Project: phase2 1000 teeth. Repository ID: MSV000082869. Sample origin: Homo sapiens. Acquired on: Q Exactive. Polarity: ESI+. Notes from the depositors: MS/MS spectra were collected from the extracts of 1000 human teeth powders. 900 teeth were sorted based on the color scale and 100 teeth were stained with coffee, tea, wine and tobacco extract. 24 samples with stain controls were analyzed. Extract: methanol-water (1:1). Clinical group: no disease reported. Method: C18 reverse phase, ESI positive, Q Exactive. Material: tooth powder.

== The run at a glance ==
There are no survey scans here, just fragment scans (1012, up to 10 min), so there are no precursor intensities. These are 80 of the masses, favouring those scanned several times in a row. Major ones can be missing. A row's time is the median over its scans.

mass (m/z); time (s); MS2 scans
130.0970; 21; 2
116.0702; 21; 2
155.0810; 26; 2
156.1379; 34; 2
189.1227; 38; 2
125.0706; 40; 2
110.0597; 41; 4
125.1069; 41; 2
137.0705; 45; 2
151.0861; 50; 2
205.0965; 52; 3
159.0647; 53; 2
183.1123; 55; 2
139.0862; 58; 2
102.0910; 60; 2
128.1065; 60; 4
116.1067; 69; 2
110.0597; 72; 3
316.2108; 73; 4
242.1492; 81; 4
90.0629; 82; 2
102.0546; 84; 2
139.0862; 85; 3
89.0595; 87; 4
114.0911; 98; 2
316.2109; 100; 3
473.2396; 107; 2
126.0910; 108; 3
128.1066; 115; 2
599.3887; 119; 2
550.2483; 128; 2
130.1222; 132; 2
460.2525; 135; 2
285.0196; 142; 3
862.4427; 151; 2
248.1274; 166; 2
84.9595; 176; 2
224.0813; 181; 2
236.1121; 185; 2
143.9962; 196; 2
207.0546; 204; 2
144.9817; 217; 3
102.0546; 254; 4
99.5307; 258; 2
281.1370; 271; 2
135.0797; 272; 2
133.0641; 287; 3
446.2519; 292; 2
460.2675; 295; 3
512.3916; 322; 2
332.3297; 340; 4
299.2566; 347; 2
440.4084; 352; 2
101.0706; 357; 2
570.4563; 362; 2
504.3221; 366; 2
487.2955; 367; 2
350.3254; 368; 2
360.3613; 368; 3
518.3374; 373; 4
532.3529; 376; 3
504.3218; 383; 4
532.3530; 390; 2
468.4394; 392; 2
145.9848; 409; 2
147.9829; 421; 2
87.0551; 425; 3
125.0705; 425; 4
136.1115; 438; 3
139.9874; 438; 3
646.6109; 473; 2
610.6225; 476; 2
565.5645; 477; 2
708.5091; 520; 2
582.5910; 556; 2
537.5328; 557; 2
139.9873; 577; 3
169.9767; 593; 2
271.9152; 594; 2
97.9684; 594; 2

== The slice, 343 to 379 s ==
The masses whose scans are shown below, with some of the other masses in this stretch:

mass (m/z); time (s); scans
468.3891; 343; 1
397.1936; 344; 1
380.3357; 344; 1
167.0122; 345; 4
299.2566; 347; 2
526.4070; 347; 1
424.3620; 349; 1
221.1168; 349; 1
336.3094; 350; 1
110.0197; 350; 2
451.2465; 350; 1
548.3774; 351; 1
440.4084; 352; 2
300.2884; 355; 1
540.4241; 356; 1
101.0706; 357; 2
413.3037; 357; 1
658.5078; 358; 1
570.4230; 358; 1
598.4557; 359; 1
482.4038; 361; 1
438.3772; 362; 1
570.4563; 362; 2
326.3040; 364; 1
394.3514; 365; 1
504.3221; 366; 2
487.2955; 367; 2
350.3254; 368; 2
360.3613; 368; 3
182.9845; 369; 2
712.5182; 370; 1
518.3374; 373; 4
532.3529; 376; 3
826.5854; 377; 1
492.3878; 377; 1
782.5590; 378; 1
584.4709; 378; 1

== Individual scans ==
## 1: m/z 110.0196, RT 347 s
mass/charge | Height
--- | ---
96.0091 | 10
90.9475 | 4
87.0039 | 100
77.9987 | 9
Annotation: Reads as inorganic or metal-containing ion.

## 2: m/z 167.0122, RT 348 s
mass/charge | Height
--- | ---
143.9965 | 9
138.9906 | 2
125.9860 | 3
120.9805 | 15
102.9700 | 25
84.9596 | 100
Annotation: Reads as inorganic or metal-containing ion.

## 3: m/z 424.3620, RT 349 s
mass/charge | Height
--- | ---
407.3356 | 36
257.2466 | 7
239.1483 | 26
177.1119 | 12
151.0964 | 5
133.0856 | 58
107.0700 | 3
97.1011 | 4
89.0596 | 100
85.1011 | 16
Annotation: Likely Laureth-5, CCCCCCCCCCCCOCCOCCOCCOCCOCCO or a close isomer (C22H46O6, [M+NH4]+). Class: Organooxygen compounds.
Peak assignments: 407.3356: C22H47O6+; 239.1483: C10H23O6+; 151.0964: C6H15O4+; 85.1011: C6H13+

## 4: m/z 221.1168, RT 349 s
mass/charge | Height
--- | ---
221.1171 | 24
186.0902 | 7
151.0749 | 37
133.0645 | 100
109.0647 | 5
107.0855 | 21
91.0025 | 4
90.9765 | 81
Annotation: Ion C13H17O3+, likely [M+H]+ of C13H16O3; structure open. Class: Benzene and substituted derivatives.
Candidates for C13H16O3 [M+H]+, with the chance of each: 0.05 Cc1cc(C)cc(C(=O)OCC=CCO)c1 (in silico); 0.05 Cc1ccc(C(=O)OCC=CCO)c(C)c1 (in silico); 0.04 Cc1cccc(C(=O)OCC=CCO)c1C (in silico); 0.86 none of these
Peak assignments: 221.1171: C13H17O3+ (precursor); 151.0749: C9H11O2+; 133.0645: C9H9O+; 109.0647: C7H9O+; 107.0855: C8H11+

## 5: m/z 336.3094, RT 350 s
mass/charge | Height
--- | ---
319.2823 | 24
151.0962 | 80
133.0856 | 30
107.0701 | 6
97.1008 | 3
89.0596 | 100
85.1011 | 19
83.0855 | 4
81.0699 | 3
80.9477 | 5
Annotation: Likely Triethylene Glycol Monododecyl Ether, CCCCCCCCCCCCOCCOCCOCCO or a close isomer (C18H38O4, [M+NH4]+).
Peak assignments: 319.2823: C18H39O4+; 151.0962: C6H15O4+; 107.0701: C4H11O3+; 85.1011: C6H13+

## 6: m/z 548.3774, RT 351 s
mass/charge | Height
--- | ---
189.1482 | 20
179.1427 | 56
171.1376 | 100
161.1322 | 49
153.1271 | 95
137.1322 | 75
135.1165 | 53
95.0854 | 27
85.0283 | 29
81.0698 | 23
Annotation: Ion C28H54NO9+, likely [M+NH4]+ of C28H50O9; structure open. Class: Fatty Acyls.
Candidates for C28H50O9 [M+NH4]+, with the chance of each: 0.29 CCCCCCC=CCC(CC(=O)OC(CCCCCCC)CC(=O)O)OC1OC(C)C(O)C(O)C1O; 0.04 CCCCCCC=CCC(CC(=O)O)OC(=O)CC(CCCCCCC)OC1OC(C)C(O)C(O)C1O (in silico); 0.67 none of these
Peak assignments: 189.1482: C10H21O3+; 179.1427: C12H19O+; 171.1376: C10H19O2+; 161.1322: C12H17+; 153.1271: C10H17O+; 137.1322: C10H17+; 135.1165: C10H15+; 95.0854: C7H11+; 85.0283: C4H5O2+; 81.0698: C6H9+

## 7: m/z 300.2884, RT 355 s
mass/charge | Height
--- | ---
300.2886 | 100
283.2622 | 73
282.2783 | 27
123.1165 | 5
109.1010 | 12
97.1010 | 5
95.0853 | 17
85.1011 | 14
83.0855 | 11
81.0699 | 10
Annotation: Likely Palmitoylethanolamide, CCCCCCCCCCCCCCCC(=O)NCCO or a close isomer (C18H37NO2, [M+H]+). Class: Organonitrogen compounds.
Peak assignments: 300.2886: C18H38NO2+ (precursor); 283.2622: C18H35O2+; 282.2783: C18H36NO+; 123.1165: C9H15+; 109.1010: C8H13+; 97.1010: C7H13+; 95.0853: C7H11+; 85.1011: C6H13+; 83.0855: C6H11+; 81.0699: C6H9+

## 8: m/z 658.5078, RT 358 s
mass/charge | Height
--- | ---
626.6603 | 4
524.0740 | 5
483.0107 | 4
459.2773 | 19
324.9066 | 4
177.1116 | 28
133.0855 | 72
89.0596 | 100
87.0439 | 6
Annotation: Ion C33H72NO11+, likely [M+NH4]+ of C33H68O11; structure open. Class: Organooxygen compounds.
Candidates for C33H68O11 [M+NH4]+, with the chance of each: 0.23 C13-Alcohol-10-ethoxylate, CCCCCCCCCCCCCOCCOCCOCCOCCOCCOCCOCCOCCOCCOCCO; 0.20 CCCCCCCCCCCC(C)OCCOCCOCCOCCOCCOCCOCCOCCOCCOCCO; 0.05 CC(C)CCCCCCCCCCOCCOCCOCCOCCOCCOCCOCCOCCOCCOCCO; 0.52 none of these
Peak assignments: 459.2773: C20H43O11+; 177.1116: C8H17O4+; 133.0855: C6H13O3+; 89.0596: C4H9O2+; 87.0439: C4H7O2+

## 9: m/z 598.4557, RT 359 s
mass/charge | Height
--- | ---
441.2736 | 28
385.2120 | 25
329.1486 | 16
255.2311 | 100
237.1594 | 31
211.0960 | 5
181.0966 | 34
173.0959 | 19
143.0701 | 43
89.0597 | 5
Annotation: Tentative composition C36H60N3O4+.
Peak assignments: 441.2736: C26H37N2O4+; 385.2120: C22H29N2O4+; 329.1486: C18H21N2O4+; 255.2311: C16H31O2+; 237.1594: C13H21N2O2+; 211.0960: C11H15O4+; 181.0966: C9H13N2O2+; 173.0959: C12H13O+; 143.0701: C7H11O3+

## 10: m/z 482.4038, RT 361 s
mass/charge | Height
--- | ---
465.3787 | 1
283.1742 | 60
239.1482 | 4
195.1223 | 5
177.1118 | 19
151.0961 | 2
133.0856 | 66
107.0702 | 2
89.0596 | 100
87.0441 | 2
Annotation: Ion C25H56NO7+, likely [M+NH4]+ of C25H52O7; structure open.
Candidates for C25H52O7 [M+NH4]+, with the chance of each: 0.27 CCCCCCCCCCCCCOCCOCCOCCOCCOCCOCCO; 0.08 CCCCCCCCCCCC(C)OCCOCCOCCOCCOCCOCCO (in silico); 0.65 none of these
Peak assignments: 283.1742: C12H27O7+; 239.1482: C10H23O6+; 195.1223: C8H19O5+

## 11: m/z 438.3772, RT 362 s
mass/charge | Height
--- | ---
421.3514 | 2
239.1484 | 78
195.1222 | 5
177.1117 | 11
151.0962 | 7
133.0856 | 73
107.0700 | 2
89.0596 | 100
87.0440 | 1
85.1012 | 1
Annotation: Ion C23H52NO6+, likely [M+NH4]+ of C23H48O6; structure open. Class: Organooxygen compounds.
Candidates for C23H48O6 [M+NH4]+, with the chance of each: 0.20 2-[2-[2-[2-(2-tridecoxyethoxy)ethoxy]ethoxy]ethoxy]ethanol, CCCCCCCCCCCCCOCCOCCOCCOCCOCCO; 0.11 CCCCCCCCCCCC(C)OCCOCCOCCOCCOCCO (in silico); 0.69 none of these
Peak assignments: 239.1484: C10H23O6+; 195.1222: C8H19O5+; 151.0962: C6H15O4+

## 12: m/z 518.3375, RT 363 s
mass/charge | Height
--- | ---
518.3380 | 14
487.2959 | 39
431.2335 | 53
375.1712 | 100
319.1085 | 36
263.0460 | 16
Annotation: Neutral losses: CH5N to 487.2959. Ranked ion formulas (unconfirmed): C30H49NO4P+ 0.38.

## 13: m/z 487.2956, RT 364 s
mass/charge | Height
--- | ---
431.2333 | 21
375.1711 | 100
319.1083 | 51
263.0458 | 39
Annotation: Tentatively CC(C)(C)c1cc2c(c(C(C)(C)C)c1)OP(=O)(O)Oc1c(cc(C(C)(C)C)cc1C(C)(C)C)C2 (C29H43O4P, [M+H]+).
Candidates for C29H43O4P [M+H]+, with the chance of each: 0.54 CC(C)(C)c1cc2c(c(C(C)(C)C)c1)OP(=O)(O)Oc1c(cc(C(C)(C)C)cc1C(C)(C)C)C2; 0.04 CC(C)(C)c1ccc2c(C(C)(C)C)c1Cc1c(C(C)(C)C)ccc(c1C(C)(C)C)OP(=O)(O)O2; 0.04 COP1(=O)Oc2c(cc(C(C)(C)C)cc2C(C)(C)C)-c2cc(C(C)(C)C)cc(C(C)(C)C)c2O1; 0.04 CC(C)(C)c1cc2c(c(C(C)(C)C)c1)Cc1c(cc(C(C)(C)C)cc1C(C)(C)C)OP(=O)(O)O2; 0.34 none of these
Peak assignments: 431.2333: C25H36O4P+; 375.1711: C21H28O4P+; 319.1083: C17H20O4P+; 263.0458: C13H12O4P+

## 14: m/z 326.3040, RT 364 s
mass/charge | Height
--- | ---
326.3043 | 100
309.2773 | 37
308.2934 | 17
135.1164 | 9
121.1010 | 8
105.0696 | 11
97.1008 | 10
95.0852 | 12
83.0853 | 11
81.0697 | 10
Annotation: Tentatively the lipid NAE 18:1 (C20H39NO2, [M+H]+).
Peak assignments: 326.3043: C20H40NO2+ (precursor); 309.2773: C20H37O2+; 308.2934: C20H38NO+; 135.1164: C10H15+; 121.1010: C9H13+; 105.0696: C8H9+; 97.1008: C7H13+; 95.0852: C7H11+; 83.0853: C6H11+; 81.0697: C6H9+

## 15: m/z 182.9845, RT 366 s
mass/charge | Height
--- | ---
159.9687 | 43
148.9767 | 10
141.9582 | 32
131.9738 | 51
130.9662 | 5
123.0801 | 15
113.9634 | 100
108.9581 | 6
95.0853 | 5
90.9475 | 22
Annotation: Reads as inorganic or metal-containing ion.

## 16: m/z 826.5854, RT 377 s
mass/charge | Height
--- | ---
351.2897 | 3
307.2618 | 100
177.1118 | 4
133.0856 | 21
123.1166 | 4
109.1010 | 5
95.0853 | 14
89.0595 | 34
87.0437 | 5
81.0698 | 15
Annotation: Ion C42H84NO14+, likely [M+NH4]+ of C42H80O14; structure open.
Candidates for C42H80O14 [M+NH4]+, with the chance of each: 0.18 CCCCCC=CCC=CCCCCCCCC(=O)OCCOCCOCCOCCOCCOCCOCCOCCOCCOCCOCCOCCO (in silico); 0.82 none of these
Peak assignments: 307.2618: C20H35O2+; 133.0856: C6H13O3+; 109.1010: C8H13+; 95.0853: C7H11+; 89.0595: C4H9O2+; 87.0437: C4H7O2+; 81.0698: C6H9+

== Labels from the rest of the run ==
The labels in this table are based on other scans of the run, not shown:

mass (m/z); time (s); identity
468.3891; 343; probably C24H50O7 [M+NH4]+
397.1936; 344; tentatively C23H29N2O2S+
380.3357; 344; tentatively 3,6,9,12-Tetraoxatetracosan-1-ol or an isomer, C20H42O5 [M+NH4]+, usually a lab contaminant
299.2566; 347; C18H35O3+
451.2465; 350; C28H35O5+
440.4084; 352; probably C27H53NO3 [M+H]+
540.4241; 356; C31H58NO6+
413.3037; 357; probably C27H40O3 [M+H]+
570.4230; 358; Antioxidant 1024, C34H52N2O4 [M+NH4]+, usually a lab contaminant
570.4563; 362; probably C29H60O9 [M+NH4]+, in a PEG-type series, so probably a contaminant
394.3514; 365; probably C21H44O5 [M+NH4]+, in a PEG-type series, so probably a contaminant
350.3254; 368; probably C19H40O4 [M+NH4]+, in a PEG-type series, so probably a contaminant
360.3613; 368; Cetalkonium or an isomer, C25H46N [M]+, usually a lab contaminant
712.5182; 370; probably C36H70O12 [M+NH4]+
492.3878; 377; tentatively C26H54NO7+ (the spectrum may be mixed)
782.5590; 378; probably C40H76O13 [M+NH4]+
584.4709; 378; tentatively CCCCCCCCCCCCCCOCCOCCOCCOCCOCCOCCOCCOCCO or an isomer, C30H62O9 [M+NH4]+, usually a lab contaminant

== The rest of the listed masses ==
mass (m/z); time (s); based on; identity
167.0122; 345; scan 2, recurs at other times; probably an inorganic or metal-containing ion (perhaps background, or a peak's tail)
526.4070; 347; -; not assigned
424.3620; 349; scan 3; likely Laureth-5 or an isomer, C22H46O6 [M+NH4]+, usually a lab contaminant
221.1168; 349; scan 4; probably C13H16O3 [M+H]+
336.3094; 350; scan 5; likely Triethylene Glycol Monododecyl Ether or an isomer, C18H38O4 [M+NH4]+, usually a lab contaminant
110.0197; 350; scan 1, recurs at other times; probably an inorganic or metal-containing ion (perhaps background, or a peak's tail)
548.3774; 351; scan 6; probably C28H50O9 [M+NH4]+
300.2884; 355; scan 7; likely Palmitoylethanolamide or an isomer, C18H37NO2 [M+H]+
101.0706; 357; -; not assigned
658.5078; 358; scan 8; probably C33H68O11 [M+NH4]+
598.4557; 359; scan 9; tentatively C36H60N3O4+
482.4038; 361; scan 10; probably C25H52O7 [M+NH4]+, in a PEG-type series, so probably a contaminant
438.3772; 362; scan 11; probably C23H48O6 [M+NH4]+, in a PEG-type series, so probably a contaminant
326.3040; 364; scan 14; tentatively NAE 18:1, C20H39NO2 [M+H]+
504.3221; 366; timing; probably [M+NH4]+ of the molecule that gives 487.2955 (C29H43O4P), usually a lab contaminant
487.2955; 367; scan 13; tentatively CC(C)(C)c1cc2c(c(C(C)(C)C)c1)OP(=O)(O)Oc1c(cc(C(C)(C)C)cc1C(C)(C)C)C2, C29H43O4P [M+H]+, usually a lab contaminant
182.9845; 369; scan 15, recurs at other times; probably an inorganic or metal-containing ion (perhaps background, or a peak's tail)
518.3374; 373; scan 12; not assigned
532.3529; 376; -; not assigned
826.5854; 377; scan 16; probably C42H80O14 [M+NH4]+

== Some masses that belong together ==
- At 367 s, 2 masses probably come from one molecule, tentatively CC(C)(C)c1cc2c(c(C(C)(C)C)c1)OP(=O)(O)Oc1c(cc(C(C)(C)C)cc1C(C)(C)C)C2 (C29H43O4P), usually a lab contaminant: 487.2955 [M+H]+ and 504.3221 [M+NH4]+.